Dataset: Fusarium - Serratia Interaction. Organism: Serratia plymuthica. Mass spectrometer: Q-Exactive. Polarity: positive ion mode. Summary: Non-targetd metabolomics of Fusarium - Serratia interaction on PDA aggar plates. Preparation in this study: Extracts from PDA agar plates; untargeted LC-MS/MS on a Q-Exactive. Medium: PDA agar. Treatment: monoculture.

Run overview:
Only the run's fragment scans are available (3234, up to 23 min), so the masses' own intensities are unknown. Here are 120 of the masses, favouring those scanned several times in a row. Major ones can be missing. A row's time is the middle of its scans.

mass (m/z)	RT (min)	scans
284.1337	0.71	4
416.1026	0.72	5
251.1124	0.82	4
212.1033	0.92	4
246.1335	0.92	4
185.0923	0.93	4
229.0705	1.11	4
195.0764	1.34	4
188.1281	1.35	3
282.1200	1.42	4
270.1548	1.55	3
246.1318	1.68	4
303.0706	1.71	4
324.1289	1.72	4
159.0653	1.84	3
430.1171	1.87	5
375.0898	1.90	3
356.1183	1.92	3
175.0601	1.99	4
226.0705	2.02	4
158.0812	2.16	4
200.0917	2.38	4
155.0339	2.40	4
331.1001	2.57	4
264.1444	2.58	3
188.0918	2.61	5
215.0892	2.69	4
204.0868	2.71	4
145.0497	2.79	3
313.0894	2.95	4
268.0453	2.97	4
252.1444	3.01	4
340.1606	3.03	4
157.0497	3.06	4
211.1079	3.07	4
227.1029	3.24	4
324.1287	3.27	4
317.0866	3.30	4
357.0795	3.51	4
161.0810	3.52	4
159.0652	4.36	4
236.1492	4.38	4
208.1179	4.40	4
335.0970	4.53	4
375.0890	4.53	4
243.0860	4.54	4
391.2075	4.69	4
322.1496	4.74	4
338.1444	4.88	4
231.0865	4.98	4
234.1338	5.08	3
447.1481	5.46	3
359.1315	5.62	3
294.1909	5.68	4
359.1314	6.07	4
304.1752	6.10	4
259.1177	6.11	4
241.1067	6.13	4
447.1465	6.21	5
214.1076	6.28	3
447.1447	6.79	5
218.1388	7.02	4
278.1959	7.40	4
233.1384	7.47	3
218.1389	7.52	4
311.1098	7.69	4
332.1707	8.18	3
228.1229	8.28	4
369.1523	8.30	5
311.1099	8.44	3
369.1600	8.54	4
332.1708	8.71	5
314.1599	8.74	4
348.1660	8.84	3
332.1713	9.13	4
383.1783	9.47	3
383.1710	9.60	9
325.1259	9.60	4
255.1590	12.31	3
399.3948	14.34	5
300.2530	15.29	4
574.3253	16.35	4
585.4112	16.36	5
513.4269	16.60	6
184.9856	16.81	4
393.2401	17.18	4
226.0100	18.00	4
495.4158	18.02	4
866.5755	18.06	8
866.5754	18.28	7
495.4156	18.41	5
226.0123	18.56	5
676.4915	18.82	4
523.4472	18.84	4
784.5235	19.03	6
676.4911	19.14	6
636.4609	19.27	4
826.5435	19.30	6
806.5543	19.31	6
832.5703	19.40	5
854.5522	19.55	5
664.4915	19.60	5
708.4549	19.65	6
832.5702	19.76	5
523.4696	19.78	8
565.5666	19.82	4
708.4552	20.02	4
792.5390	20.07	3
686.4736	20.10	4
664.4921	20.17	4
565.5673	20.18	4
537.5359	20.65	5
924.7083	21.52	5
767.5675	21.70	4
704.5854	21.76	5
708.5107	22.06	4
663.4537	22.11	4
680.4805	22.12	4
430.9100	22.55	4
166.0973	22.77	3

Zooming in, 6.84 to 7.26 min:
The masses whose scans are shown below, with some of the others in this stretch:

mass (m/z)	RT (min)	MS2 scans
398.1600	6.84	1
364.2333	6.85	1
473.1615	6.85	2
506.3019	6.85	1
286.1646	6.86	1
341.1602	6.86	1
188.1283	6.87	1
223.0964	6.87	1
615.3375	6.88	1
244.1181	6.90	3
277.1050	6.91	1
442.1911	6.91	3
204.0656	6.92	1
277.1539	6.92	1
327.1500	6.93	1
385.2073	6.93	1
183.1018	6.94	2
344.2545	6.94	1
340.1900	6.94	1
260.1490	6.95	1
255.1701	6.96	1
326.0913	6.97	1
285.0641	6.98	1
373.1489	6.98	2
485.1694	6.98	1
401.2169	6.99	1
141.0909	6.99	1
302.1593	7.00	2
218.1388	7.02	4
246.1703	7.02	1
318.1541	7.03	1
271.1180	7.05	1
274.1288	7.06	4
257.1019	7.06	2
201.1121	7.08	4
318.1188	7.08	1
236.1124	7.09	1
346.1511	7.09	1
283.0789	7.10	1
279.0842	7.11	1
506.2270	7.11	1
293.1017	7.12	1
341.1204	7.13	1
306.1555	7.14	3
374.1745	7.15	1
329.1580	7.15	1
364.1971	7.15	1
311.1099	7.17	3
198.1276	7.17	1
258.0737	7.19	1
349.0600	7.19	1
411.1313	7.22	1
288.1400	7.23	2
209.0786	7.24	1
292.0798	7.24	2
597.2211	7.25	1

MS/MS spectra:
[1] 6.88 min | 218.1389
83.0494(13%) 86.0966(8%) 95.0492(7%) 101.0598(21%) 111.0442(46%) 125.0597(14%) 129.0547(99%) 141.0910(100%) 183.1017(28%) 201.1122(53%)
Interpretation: Composition C10H20NO4+; not identified further.
Assigned peaks: 83.0494 C5H7O+ | 95.0492 C6H7O+ | 101.0598 C5H9O2+ | 111.0442 C6H7O2+ | 125.0597 C7H9O2+ | 129.0547 C6H9O3+ | 141.0910 C8H13O2+ | 183.1017 C10H15O3+ | 201.1122 C10H17O4+

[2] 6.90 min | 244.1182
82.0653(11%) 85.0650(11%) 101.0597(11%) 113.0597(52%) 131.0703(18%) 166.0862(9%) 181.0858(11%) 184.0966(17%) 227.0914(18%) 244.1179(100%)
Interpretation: Composition C11H18NO5+; not identified further.
Assigned peaks: 82.0653 C5H8N+ | 85.0650 C5H9O+ | 101.0597 C5H9O2+ | 113.0597 C6H9O2+ | 131.0703 C6H11O3+ | 166.0862 C9H12NO2+ | 181.0858 C10H13O3+ | 184.0966 C9H14NO3+ | 227.0914 C11H15O5+ | 244.1179 precursor

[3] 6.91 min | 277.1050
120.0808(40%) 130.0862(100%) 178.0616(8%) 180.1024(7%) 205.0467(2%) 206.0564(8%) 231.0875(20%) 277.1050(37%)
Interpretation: Low-mass fragments fit 120.0808 C8H10N+.

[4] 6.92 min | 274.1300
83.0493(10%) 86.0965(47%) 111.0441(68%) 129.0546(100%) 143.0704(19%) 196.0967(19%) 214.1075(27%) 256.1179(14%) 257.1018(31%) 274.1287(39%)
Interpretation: Composition C12H20NO6+; not identified further.
Assigned peaks: 83.0493 C5H7O+ | 111.0441 C6H7O2+ | 129.0546 C6H9O3+ | 143.0704 C7H11O3+ | 196.0967 C10H14NO3+ | 214.1075 C10H16NO4+ | 256.1179 C12H18NO5+ | 257.1018 C12H17O6+ | 274.1287 precursor

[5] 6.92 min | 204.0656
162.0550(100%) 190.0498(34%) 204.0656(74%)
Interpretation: C11H10NO3+; most likely C11H9NO3 as [M+H]+. No structure assigned. Class: Quinolines and derivatives.
Assigned peaks: 162.0550 C9H8NO2+ | 190.0498 C10H8NO3+ | 204.0656 precursor
Chance of each structure for C11H9NO3 [M+H]+: methyl 4-oxo-1H-quinoline-2-carboxylate, COC(=O)c1cc(=O)c2ccccc2[nH]1, p=0.25 | other, p=0.75

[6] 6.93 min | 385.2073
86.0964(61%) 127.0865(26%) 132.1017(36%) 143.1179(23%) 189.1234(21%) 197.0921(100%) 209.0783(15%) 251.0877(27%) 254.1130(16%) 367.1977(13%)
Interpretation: C17H29N4O6+; most likely C17H28N4O6 as [M+H]+. No structure assigned.
Assigned peaks: 86.0964 C5H12N+ | 127.0865 C6H11N2O+ | 132.1017 C6H14NO2+ | 143.1179 C7H15N2O+ | 189.1234 C8H17N2O3+ | 197.0921 C9H13N2O3+ | 254.1130 C11H16N3O4+ | 367.1977 C17H27N4O5+

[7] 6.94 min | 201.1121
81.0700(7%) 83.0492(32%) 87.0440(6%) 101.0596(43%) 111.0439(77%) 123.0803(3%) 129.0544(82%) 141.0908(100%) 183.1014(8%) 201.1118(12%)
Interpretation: Composition C10H17O4+; not identified further. Possibly formed in the source.
Assigned peaks: 81.0700 C6H9+ | 83.0492 C5H7O+ | 87.0440 C4H7O2+ | 101.0596 C5H9O2+ | 111.0439 C6H7O2+ | 129.0544 C6H9O3+ | 141.0908 C8H13O2+ | 183.1014 C10H15O3+ | 201.1118 precursor

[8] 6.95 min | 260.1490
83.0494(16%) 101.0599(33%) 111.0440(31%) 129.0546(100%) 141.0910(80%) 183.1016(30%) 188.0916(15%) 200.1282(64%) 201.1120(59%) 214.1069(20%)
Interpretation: Tentative composition C12H22NO5+.
Assigned peaks: 83.0494 C5H7O+ | 101.0599 C5H9O2+ | 111.0440 C6H7O2+ | 129.0546 C6H9O3+ | 141.0910 C8H13O2+ | 183.1016 C10H15O3+ | 188.0916 C8H14NO4+ | 200.1282 C10H18NO3+ | 201.1120 C10H17O4+ | 214.1069 C10H16NO4+

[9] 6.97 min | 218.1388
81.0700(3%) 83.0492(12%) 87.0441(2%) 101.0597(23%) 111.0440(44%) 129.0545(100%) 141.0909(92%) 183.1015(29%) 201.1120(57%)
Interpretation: Composition C10H20NO4+; not identified further.
Assigned peaks: 83.0492 C5H7O+ | 101.0597 C5H9O2+ | 111.0440 C6H7O2+ | 129.0545 C6H9O3+ | 141.0909 C8H13O2+ | 183.1015 C10H15O3+ | 201.1120 C10H17O4+

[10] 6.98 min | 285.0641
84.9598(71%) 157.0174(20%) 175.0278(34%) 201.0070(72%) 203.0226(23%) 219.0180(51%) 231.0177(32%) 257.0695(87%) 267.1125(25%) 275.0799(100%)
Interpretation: Likely calcium adduct ion: CaC11H17O6+.

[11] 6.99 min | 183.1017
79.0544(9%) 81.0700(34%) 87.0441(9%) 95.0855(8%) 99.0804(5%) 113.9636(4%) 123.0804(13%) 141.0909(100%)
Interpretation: Composition C10H15O3+; not identified further.
Assigned peaks: 79.0544 C6H7+ | 81.0700 C6H9+ | 87.0441 C4H7O2+ | 95.0855 C7H11+ | 99.0804 C6H11O+ | 123.0804 C8H11O+ | 141.0909 C8H13O2+

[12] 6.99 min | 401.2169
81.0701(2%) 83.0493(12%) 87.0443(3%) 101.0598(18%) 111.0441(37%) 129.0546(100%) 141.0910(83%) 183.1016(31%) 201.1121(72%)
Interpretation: Composition C20H33O8+; not identified further.
Assigned peaks: 83.0493 C5H7O+ | 101.0598 C5H9O2+ | 111.0441 C6H7O2+ | 129.0546 C6H9O3+ | 141.0910 C8H13O2+ | 183.1016 C10H15O3+ | 201.1121 C10H17O4+

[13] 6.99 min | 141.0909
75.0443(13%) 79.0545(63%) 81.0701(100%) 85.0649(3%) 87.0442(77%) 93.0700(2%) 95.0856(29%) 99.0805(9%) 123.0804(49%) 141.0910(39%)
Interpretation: Composition C8H13O2+; not identified further.
Assigned peaks: 75.0443 C3H7O2+ | 79.0545 C6H7+ | 81.0701 C6H9+ | 87.0442 C4H7O2+ | 95.0856 C7H11+ | 99.0805 C6H11O+ | 123.0804 C8H11O+ | 141.0910 precursor

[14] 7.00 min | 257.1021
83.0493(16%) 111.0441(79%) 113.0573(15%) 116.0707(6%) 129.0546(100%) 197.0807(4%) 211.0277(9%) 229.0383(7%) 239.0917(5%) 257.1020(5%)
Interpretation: Composition C12H17O6+; not identified further.
Assigned peaks: 83.0493 C5H7O+ | 111.0441 C6H7O2+ | 129.0546 C6H9O3+ | 197.0807 C10H13O4+ | 239.0917 C12H15O5+ | 257.1020 precursor

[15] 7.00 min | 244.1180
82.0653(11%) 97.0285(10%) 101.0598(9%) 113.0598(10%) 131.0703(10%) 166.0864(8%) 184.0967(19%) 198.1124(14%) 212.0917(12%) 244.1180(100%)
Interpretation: Composition C11H18NO5+; not identified further.
Assigned peaks: 82.0653 C5H8N+ | 97.0285 C5H5O2+ | 101.0598 C5H9O2+ | 113.0598 C6H9O2+ | 131.0703 C6H11O3+ | 166.0864 C9H12NO2+ | 184.0967 C9H14NO3+ | 198.1124 C10H16NO3+ | 212.0917 C10H14NO4+ | 244.1180 precursor

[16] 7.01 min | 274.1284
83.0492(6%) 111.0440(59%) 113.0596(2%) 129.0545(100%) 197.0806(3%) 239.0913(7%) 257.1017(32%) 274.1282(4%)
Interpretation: Composition C12H20NO6+; not identified further.
Assigned peaks: 83.0492 C5H7O+ | 111.0440 C6H7O2+ | 129.0545 C6H9O3+ | 239.0913 C12H15O5+ | 257.1017 C12H17O6+ | 274.1282 precursor

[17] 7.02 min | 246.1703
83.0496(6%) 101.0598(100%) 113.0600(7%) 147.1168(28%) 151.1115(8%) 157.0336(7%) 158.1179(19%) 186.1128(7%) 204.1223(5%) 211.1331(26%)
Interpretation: Composition C12H24NO4+; not identified further.
Assigned peaks: 83.0496 C5H7O+ | 101.0598 C5H9O2+ | 113.0600 C6H9O2+ | 147.1168 C11H15+ | 151.1115 C10H15O+ | 158.1179 C8H16NO2+ | 186.1128 C9H16NO3+ | 204.1223 C9H18NO4+ | 211.1331 C12H19O3+

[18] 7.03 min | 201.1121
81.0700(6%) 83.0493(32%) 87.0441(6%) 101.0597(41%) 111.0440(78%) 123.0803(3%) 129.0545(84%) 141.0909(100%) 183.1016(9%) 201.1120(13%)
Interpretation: Composition C10H17O4+; not identified further. Possibly formed in the source.
Assigned peaks: 81.0700 C6H9+ | 83.0493 C5H7O+ | 87.0441 C4H7O2+ | 101.0597 C5H9O2+ | 111.0440 C6H7O2+ | 129.0545 C6H9O3+ | 141.0909 C8H13O2+ | 183.1016 C10H15O3+ | 201.1120 precursor

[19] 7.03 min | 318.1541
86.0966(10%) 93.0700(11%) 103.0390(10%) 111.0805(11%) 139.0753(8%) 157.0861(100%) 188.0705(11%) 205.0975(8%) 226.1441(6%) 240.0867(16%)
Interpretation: Composition C14H24NO7+; not identified further.
Assigned peaks: 86.0966 C5H12N+ | 93.0700 C7H9+ | 103.0390 C4H7O3+ | 111.0805 C7H11O+ | 139.0753 C8H11O2+ | 157.0861 C8H13O3+ | 188.0705 C11H10NO2+ | 226.1441 C12H20NO3+ | 240.0867 C11H14NO5+

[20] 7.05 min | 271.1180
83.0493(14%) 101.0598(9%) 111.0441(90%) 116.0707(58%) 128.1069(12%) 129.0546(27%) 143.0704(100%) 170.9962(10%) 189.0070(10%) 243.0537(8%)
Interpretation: Tentative composition C13H19O6+.
Assigned peaks: 83.0493 C5H7O+ | 101.0598 C5H9O2+ | 111.0441 C6H7O2+ | 129.0546 C6H9O3+ | 143.0704 C7H11O3+

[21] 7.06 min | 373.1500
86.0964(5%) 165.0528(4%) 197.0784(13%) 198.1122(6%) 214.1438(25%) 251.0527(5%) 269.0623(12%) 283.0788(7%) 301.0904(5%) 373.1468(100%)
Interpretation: Tentative composition C16H22N4NaO5+.
Assigned peaks: 86.0964 C5H12N+ | 165.0528 C7H10NaO3+ | 197.0784 C8H14NaO4+ | 198.1122 C10H16NO3+ | 214.1438 C11H20NO3+ | 283.0788 C12H12N4NaO3+ | 301.0904 C12H14N4NaO4+ | 373.1468 precursor

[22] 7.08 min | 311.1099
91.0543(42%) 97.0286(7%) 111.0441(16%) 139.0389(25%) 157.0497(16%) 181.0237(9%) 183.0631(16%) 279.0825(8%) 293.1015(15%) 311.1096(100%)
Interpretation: C13H20NaO7+; most likely C13H20O7 as [M+Na]+. No structure assigned. Another ion of the same compound would help confirm this.
Assigned peaks: 91.0543 C7H7+ | 97.0286 C5H5O2+ | 111.0441 C6H7O2+ | 139.0389 C7H7O3+ | 157.0497 C7H9O4+ | 183.0631 C7H12NaO4+ | 279.0825 C12H16NaO6+ | 311.1096 precursor

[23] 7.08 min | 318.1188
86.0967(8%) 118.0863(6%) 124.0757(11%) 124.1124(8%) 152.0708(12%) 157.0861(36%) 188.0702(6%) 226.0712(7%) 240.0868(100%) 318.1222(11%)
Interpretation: Composition C13H20NO8+; not identified further.
Assigned peaks: 86.0967 C5H12N+ | 118.0863 C5H12NO2+ | 124.0757 C7H10NO+ | 124.1124 C8H14N+ | 152.0708 C8H10NO2+ | 157.0861 C8H13O3+ | 188.0702 C11H10NO2+ | 226.0712 C10H12NO5+ | 240.0868 C11H14NO5+ | 318.1222 precursor

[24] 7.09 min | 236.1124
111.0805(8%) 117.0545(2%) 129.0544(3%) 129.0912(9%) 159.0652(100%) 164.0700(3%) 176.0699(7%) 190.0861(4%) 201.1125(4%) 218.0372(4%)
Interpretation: [M+NH4]+ of C9H14O6; probably triacetin, CC(=O)OCC(COC(C)=O)OC(C)=O or a near isomer.
Assigned peaks: 111.0805 C7H11O+ | 129.0912 C7H13O2+ | 159.0652 C7H11O4+
Chance of each structure for C9H14O6 [M+NH4]+: triacetin, CC(=O)OCC(COC(C)=O)OC(C)=O, p=0.43 | other, p=0.57

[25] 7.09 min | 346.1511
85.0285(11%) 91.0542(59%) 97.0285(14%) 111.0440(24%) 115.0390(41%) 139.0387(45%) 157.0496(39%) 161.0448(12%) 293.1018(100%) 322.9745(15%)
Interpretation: Candidate ion formulas, none certain: C15H24NO8+ 0.59. Under C15H24NO8+: fragment formulas: 293.1018 C15H17O6+, 161.0448 C6H9O5+, 157.0496 C7H9O4+, 139.0387 C7H7O3+, 115.0390 C5H7O3+, 111.0440 C6H7O2+, 97.0285 C5H5O2+, 91.0542 C7H7+, 85.0285 C4H5O2+.

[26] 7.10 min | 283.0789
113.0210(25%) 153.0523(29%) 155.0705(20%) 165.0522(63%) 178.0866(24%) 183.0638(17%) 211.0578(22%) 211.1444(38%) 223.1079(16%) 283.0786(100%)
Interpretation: Low-mass fragments fit 155.0705 C8H11O3+.

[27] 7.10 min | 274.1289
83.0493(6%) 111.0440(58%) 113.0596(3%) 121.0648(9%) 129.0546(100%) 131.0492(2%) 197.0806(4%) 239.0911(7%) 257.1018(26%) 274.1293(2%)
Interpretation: Composition C12H20NO6+; not identified further.
Assigned peaks: 83.0493 C5H7O+ | 111.0440 C6H7O2+ | 121.0648 C8H9O+ | 129.0546 C6H9O3+ | 239.0911 C12H15O5+ | 257.1018 C12H17O6+ | 274.1293 precursor

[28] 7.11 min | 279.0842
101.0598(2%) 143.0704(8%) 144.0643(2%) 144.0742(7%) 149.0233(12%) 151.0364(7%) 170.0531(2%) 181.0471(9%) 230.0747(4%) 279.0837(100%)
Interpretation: Low-mass fragments fit 143.0704 C7H11O3+, 101.0598 C5H9O2+.

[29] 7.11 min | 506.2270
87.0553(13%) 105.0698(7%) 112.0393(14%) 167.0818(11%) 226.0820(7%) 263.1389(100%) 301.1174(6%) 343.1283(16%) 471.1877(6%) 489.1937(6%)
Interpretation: C23H32N5O8+; most likely C23H31N5O8 as [M+H]+. No structure assigned.
Assigned peaks: 87.0553 C3H7N2O+ | 105.0698 C8H9+ | 112.0393 C5H6NO2+ | 167.0818 C8H11N2O2+ | 226.0820 C9H12N3O4+ | 263.1389 C14H19N2O3+ | 301.1174 C16H17N2O4+ | 343.1283 C18H19N2O5+ | 471.1877 C23H27N4O7+
Chance of each structure for C23H31N5O8 [M+H]+: CC(=O)NC(CO)C(=O)NC(CC(N)=O)C(=O)N1CCCC1C(=O)NC(Cc1ccccc1)C(=O)O (in silico), p=0.16 | other, p=0.84

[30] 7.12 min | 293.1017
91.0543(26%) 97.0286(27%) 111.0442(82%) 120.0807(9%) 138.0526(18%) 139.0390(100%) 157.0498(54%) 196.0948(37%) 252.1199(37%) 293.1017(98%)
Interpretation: Low-mass fragments fit 120.0807 C8H10N+, 111.0442 C6H7O2+, 97.0286 C5H5O2+, 91.0543 C7H7+.

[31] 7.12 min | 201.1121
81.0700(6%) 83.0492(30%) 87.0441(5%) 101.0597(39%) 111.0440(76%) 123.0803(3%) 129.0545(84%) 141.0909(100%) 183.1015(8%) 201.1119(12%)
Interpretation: Composition C10H17O4+; not identified further.
Assigned peaks: 81.0700 C6H9+ | 83.0492 C5H7O+ | 87.0441 C4H7O2+ | 101.0597 C5H9O2+ | 111.0440 C6H7O2+ | 129.0545 C6H9O3+ | 141.0909 C8H13O2+ | 183.1015 C10H15O3+ | 201.1119 precursor

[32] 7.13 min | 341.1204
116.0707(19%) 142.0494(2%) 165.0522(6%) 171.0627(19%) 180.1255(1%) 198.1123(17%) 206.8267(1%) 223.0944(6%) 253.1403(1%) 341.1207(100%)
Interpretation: Possibly a dimer of the ion at 171.0627. Low-mass fragments fit 142.0494 C6H8NO3+, 116.0707 C5H10NO2+.

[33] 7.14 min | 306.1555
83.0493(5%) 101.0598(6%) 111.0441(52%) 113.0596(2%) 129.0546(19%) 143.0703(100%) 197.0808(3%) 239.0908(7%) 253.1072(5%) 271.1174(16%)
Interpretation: C13H24NO7+; most likely C13H20O7 as [M+NH4]+. No structure assigned.
Assigned peaks: 83.0493 C5H7O+ | 101.0598 C5H9O2+ | 111.0441 C6H7O2+ | 129.0546 C6H9O3+ | 143.0703 C7H11O3+ | 239.0908 C12H15O5+ | 253.1072 C13H17O5+ | 271.1174 C13H19O6+

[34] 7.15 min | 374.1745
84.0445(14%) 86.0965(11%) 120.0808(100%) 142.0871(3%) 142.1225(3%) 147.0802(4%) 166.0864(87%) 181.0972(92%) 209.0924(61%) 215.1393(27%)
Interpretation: Candidate ion formulas, none certain: C16H28N3O5S+ 0.48. Low-mass fragments fit 120.0808 C8H10N+, 86.0965 C5H12N+, 84.0445 C4H6NO+.

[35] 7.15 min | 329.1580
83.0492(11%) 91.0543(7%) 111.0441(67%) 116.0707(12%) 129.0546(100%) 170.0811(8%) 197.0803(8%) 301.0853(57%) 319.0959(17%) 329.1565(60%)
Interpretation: Low-mass fragments fit 116.0707 C5H10NO2+, 91.0543 C7H7+, 83.0492 C5H7O+.

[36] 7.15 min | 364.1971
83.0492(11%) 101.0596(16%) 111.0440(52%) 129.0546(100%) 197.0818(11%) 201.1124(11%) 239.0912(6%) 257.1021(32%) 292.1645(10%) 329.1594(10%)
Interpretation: C16H30NO8+; most likely C16H26O8 as [M+NH4]+. No structure assigned.
Assigned peaks: 83.0492 C5H7O+ | 101.0596 C5H9O2+ | 111.0440 C6H7O2+ | 129.0546 C6H9O3+ | 197.0818 C10H13O4+ | 201.1124 C10H17O4+ | 329.1594 C16H25O7+

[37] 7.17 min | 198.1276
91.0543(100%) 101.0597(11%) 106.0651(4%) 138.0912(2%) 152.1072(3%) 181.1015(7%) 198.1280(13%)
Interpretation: Composition C14H16N+; not identified further. Class: Benzene and substituted derivatives.
Assigned peaks: 91.0543 C7H7+ | 181.1015 C14H13+ | 198.1280 precursor

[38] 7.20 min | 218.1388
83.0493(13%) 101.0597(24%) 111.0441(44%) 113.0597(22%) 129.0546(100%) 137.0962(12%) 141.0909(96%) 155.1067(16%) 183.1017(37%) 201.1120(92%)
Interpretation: Composition C10H20NO4+; not identified further.
Assigned peaks: 83.0493 C5H7O+ | 101.0597 C5H9O2+ | 111.0441 C6H7O2+ | 113.0597 C6H9O2+ | 129.0546 C6H9O3+ | 137.0962 C9H13O+ | 141.0909 C8H13O2+ | 155.1067 C9H15O2+ | 183.1017 C10H15O3+ | 201.1120 C10H17O4+

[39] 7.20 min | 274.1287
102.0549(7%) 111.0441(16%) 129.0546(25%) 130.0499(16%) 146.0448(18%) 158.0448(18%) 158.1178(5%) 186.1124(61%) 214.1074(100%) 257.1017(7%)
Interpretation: Composition C12H20NO6+; not identified further. Class: Carboxylic acids and derivatives.
Assigned peaks: 102.0549 C4H8NO2+ | 111.0441 C6H7O2+ | 129.0546 C6H9O3+ | 130.0499 C5H8NO3+ | 146.0448 C5H8NO4+ | 158.0448 C6H8NO4+ | 158.1178 C8H16NO2+ | 186.1124 C9H16NO3+ | 214.1074 C10H16NO4+ | 257.1017 C12H17O6+

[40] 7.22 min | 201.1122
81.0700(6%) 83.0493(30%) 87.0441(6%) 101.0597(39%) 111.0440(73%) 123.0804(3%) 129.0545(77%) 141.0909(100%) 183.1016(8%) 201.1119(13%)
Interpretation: Composition C10H17O4+; not identified further.
Assigned peaks: 81.0700 C6H9+ | 83.0493 C5H7O+ | 87.0441 C4H7O2+ | 101.0597 C5H9O2+ | 111.0440 C6H7O2+ | 129.0545 C6H9O3+ | 141.0909 C8H13O2+ | 183.1016 C10H15O3+ | 201.1119 precursor

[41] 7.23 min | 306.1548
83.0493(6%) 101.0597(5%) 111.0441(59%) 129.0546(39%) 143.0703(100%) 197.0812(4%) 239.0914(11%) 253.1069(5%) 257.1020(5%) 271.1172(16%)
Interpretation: C13H24NO7+; most likely C13H20O7 as [M+NH4]+. No structure assigned.
Assigned peaks: 83.0493 C5H7O+ | 101.0597 C5H9O2+ | 111.0441 C6H7O2+ | 129.0546 C6H9O3+ | 143.0703 C7H11O3+ | 239.0914 C12H15O5+ | 253.1069 C13H17O5+ | 257.1020 C12H17O6+ | 271.1172 C13H19O6+

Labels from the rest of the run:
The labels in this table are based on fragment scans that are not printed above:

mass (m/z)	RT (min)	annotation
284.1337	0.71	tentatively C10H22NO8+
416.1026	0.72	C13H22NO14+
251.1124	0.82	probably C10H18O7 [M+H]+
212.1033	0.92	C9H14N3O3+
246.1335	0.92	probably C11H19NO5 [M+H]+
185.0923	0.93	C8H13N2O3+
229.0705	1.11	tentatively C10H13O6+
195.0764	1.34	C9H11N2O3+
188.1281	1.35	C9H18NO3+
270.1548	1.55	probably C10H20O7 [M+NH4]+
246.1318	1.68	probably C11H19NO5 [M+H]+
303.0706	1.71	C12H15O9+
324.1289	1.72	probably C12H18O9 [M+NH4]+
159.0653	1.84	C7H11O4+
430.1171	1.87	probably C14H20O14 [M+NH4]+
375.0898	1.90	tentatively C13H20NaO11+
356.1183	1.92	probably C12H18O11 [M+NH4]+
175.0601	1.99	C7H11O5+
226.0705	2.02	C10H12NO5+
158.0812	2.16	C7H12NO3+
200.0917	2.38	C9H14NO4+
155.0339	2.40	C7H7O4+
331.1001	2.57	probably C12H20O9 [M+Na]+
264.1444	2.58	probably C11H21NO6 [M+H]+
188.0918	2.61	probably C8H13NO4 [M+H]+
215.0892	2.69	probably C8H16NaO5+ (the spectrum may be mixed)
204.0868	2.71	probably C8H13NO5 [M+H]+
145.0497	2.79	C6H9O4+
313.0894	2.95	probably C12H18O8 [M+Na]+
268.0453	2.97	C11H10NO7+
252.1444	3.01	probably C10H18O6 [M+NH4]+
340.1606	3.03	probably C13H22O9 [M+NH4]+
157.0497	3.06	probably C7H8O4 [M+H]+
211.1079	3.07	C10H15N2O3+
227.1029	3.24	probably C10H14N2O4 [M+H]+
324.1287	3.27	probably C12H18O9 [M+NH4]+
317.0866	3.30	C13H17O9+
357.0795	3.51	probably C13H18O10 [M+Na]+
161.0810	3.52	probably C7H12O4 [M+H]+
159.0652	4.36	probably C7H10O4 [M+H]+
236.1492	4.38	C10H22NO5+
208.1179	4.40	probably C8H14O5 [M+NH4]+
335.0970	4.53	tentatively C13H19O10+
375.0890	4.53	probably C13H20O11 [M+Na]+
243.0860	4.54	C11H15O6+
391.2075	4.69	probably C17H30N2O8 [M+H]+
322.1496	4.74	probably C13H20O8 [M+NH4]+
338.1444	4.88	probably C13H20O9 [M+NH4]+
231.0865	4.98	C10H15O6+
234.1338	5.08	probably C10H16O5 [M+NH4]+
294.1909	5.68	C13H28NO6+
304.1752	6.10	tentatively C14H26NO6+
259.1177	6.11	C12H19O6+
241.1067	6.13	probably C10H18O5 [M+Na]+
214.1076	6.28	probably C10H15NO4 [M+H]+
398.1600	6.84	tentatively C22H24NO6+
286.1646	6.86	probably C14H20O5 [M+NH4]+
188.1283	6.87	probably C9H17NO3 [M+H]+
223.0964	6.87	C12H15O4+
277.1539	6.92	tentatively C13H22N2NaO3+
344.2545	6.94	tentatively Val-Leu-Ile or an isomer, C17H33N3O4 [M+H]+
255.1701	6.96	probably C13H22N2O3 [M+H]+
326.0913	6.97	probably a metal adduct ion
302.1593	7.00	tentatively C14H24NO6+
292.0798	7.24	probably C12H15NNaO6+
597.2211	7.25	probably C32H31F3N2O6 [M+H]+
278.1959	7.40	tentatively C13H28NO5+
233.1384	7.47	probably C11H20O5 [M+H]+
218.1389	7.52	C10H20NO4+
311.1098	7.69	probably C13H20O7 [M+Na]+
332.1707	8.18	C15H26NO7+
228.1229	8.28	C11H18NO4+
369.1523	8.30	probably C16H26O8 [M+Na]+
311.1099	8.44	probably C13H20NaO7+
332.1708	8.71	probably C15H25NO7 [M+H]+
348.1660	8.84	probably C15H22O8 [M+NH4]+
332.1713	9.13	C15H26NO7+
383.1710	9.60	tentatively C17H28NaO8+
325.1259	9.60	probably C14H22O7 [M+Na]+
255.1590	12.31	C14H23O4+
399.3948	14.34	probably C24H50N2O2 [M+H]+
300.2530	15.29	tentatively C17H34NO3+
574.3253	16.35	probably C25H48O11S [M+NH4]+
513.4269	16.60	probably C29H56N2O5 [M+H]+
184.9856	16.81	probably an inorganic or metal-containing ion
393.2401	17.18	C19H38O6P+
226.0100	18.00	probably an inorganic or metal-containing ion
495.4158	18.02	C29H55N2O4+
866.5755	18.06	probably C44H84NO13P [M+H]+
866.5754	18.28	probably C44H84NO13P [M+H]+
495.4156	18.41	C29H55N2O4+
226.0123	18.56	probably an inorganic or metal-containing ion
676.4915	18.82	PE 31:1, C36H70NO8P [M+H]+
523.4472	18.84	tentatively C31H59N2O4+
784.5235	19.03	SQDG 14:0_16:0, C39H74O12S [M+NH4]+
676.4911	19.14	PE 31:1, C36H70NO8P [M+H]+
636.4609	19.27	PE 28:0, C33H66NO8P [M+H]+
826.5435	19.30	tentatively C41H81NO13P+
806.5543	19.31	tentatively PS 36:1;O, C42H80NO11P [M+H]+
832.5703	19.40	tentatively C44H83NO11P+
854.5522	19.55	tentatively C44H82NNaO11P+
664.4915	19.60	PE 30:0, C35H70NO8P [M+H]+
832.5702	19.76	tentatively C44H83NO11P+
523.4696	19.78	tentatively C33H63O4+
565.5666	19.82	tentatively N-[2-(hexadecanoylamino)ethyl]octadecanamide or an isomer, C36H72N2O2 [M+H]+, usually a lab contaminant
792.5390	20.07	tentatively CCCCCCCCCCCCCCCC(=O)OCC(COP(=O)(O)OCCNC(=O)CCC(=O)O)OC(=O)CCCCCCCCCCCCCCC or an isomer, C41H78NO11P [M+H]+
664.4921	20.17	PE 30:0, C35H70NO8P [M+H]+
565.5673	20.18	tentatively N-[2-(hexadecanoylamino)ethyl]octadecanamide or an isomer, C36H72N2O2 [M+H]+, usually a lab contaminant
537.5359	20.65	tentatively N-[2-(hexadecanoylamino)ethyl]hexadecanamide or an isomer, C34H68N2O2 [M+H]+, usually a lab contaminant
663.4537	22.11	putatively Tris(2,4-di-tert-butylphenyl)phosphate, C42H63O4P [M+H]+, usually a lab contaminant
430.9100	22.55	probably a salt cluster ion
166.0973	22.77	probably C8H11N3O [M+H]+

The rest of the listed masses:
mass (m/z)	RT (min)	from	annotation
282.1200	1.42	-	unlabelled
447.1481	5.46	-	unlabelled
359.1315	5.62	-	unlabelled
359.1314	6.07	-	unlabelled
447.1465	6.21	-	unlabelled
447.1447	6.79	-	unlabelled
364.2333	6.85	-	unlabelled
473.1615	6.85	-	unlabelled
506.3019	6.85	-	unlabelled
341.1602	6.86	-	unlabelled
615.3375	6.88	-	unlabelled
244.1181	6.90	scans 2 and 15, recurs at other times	C11H18NO5+ (perhaps background, or a peak's tail)
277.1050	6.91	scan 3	unlabelled
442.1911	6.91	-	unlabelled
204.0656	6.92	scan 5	probably C11H9NO3 [M+H]+
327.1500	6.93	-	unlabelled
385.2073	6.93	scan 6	probably C17H28N4O6 [M+H]+
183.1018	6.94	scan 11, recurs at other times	C10H15O3+ (perhaps background, or a peak's tail)
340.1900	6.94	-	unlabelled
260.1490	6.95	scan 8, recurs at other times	tentatively C12H22NO5+ (perhaps background, or a peak's tail)
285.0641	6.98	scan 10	probably a calcium adduct ion
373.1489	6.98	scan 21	tentatively C16H22N4NaO5+
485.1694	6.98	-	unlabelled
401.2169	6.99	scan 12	C20H33O8+
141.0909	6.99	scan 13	C8H13O2+
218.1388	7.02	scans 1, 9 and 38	C10H20NO4+
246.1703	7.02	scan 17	C12H24NO4+
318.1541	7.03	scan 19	C14H24NO7+
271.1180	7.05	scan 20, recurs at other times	tentatively C13H19O6+ (perhaps background, or a peak's tail)
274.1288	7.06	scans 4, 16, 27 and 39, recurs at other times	C12H20NO6+ (perhaps background, or a peak's tail)
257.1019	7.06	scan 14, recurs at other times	C12H17O6+ (perhaps background, or a peak's tail)
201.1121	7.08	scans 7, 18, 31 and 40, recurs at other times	C10H17O4+ (perhaps background, or a peak's tail)
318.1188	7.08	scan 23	C13H20NO8+
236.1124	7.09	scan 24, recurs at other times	likely triacetin or an isomer, C9H14O6 [M+NH4]+ (perhaps background, or a peak's tail)
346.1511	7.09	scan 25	unlabelled
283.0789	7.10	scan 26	unlabelled
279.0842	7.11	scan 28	unlabelled
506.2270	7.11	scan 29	probably C23H31N5O8 [M+H]+
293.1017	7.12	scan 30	unlabelled
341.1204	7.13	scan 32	unlabelled
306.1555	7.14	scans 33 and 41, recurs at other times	probably C13H20O7 [M+NH4]+ (perhaps background, or a peak's tail)
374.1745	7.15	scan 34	unlabelled
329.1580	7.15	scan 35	unlabelled
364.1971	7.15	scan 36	probably C16H26O8 [M+NH4]+
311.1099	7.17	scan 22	probably C13H20O7 [M+Na]+
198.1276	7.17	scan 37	C14H16N+
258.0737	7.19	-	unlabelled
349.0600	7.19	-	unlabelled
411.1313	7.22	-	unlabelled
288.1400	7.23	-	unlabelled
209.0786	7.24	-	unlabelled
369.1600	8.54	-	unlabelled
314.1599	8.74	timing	probably [M+H-H2O]+ of the molecule that gives 332.1708 (C15H25NO7)
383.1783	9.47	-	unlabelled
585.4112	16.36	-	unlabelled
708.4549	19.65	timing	probably [M+2Na-H]+ of the molecule that gives 664.4915 (PE 30:0)
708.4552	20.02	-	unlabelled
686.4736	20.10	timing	probably [M+Na]+ of the molecule that gives 664.4921 (PE 30:0)
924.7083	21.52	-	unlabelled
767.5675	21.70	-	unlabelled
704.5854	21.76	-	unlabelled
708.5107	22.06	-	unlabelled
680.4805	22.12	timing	probably [M+NH4]+ of the molecule that gives 663.4537 (putatively Tris(2,4-di-tert-butylphenyl)phosphate), usually a lab contaminant

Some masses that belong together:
- At 8.71 min, 2 masses probably come from one molecule, C15H25NO7: 332.1708 [M+H]+ and 314.1599 [M+H-H2O]+.
- At 19.60 min, 2 masses probably come from one molecule, PE 30:0 (C35H70NO8P): 664.4915 [M+H]+ and 708.4549 [M+2Na-H]+.
- At 20.17 min, 2 masses probably come from one molecule, PE 30:0 (C35H70NO8P): 664.4921 [M+H]+ and 686.4736 [M+Na]+.
- At 22.11 min, 2 masses probably come from one molecule, putatively Tris(2,4-di-tert-butylphenyl)phosphate (C42H63O4P), usually a lab contaminant: 663.4537 [M+H]+ and 680.4805 [M+NH4]+.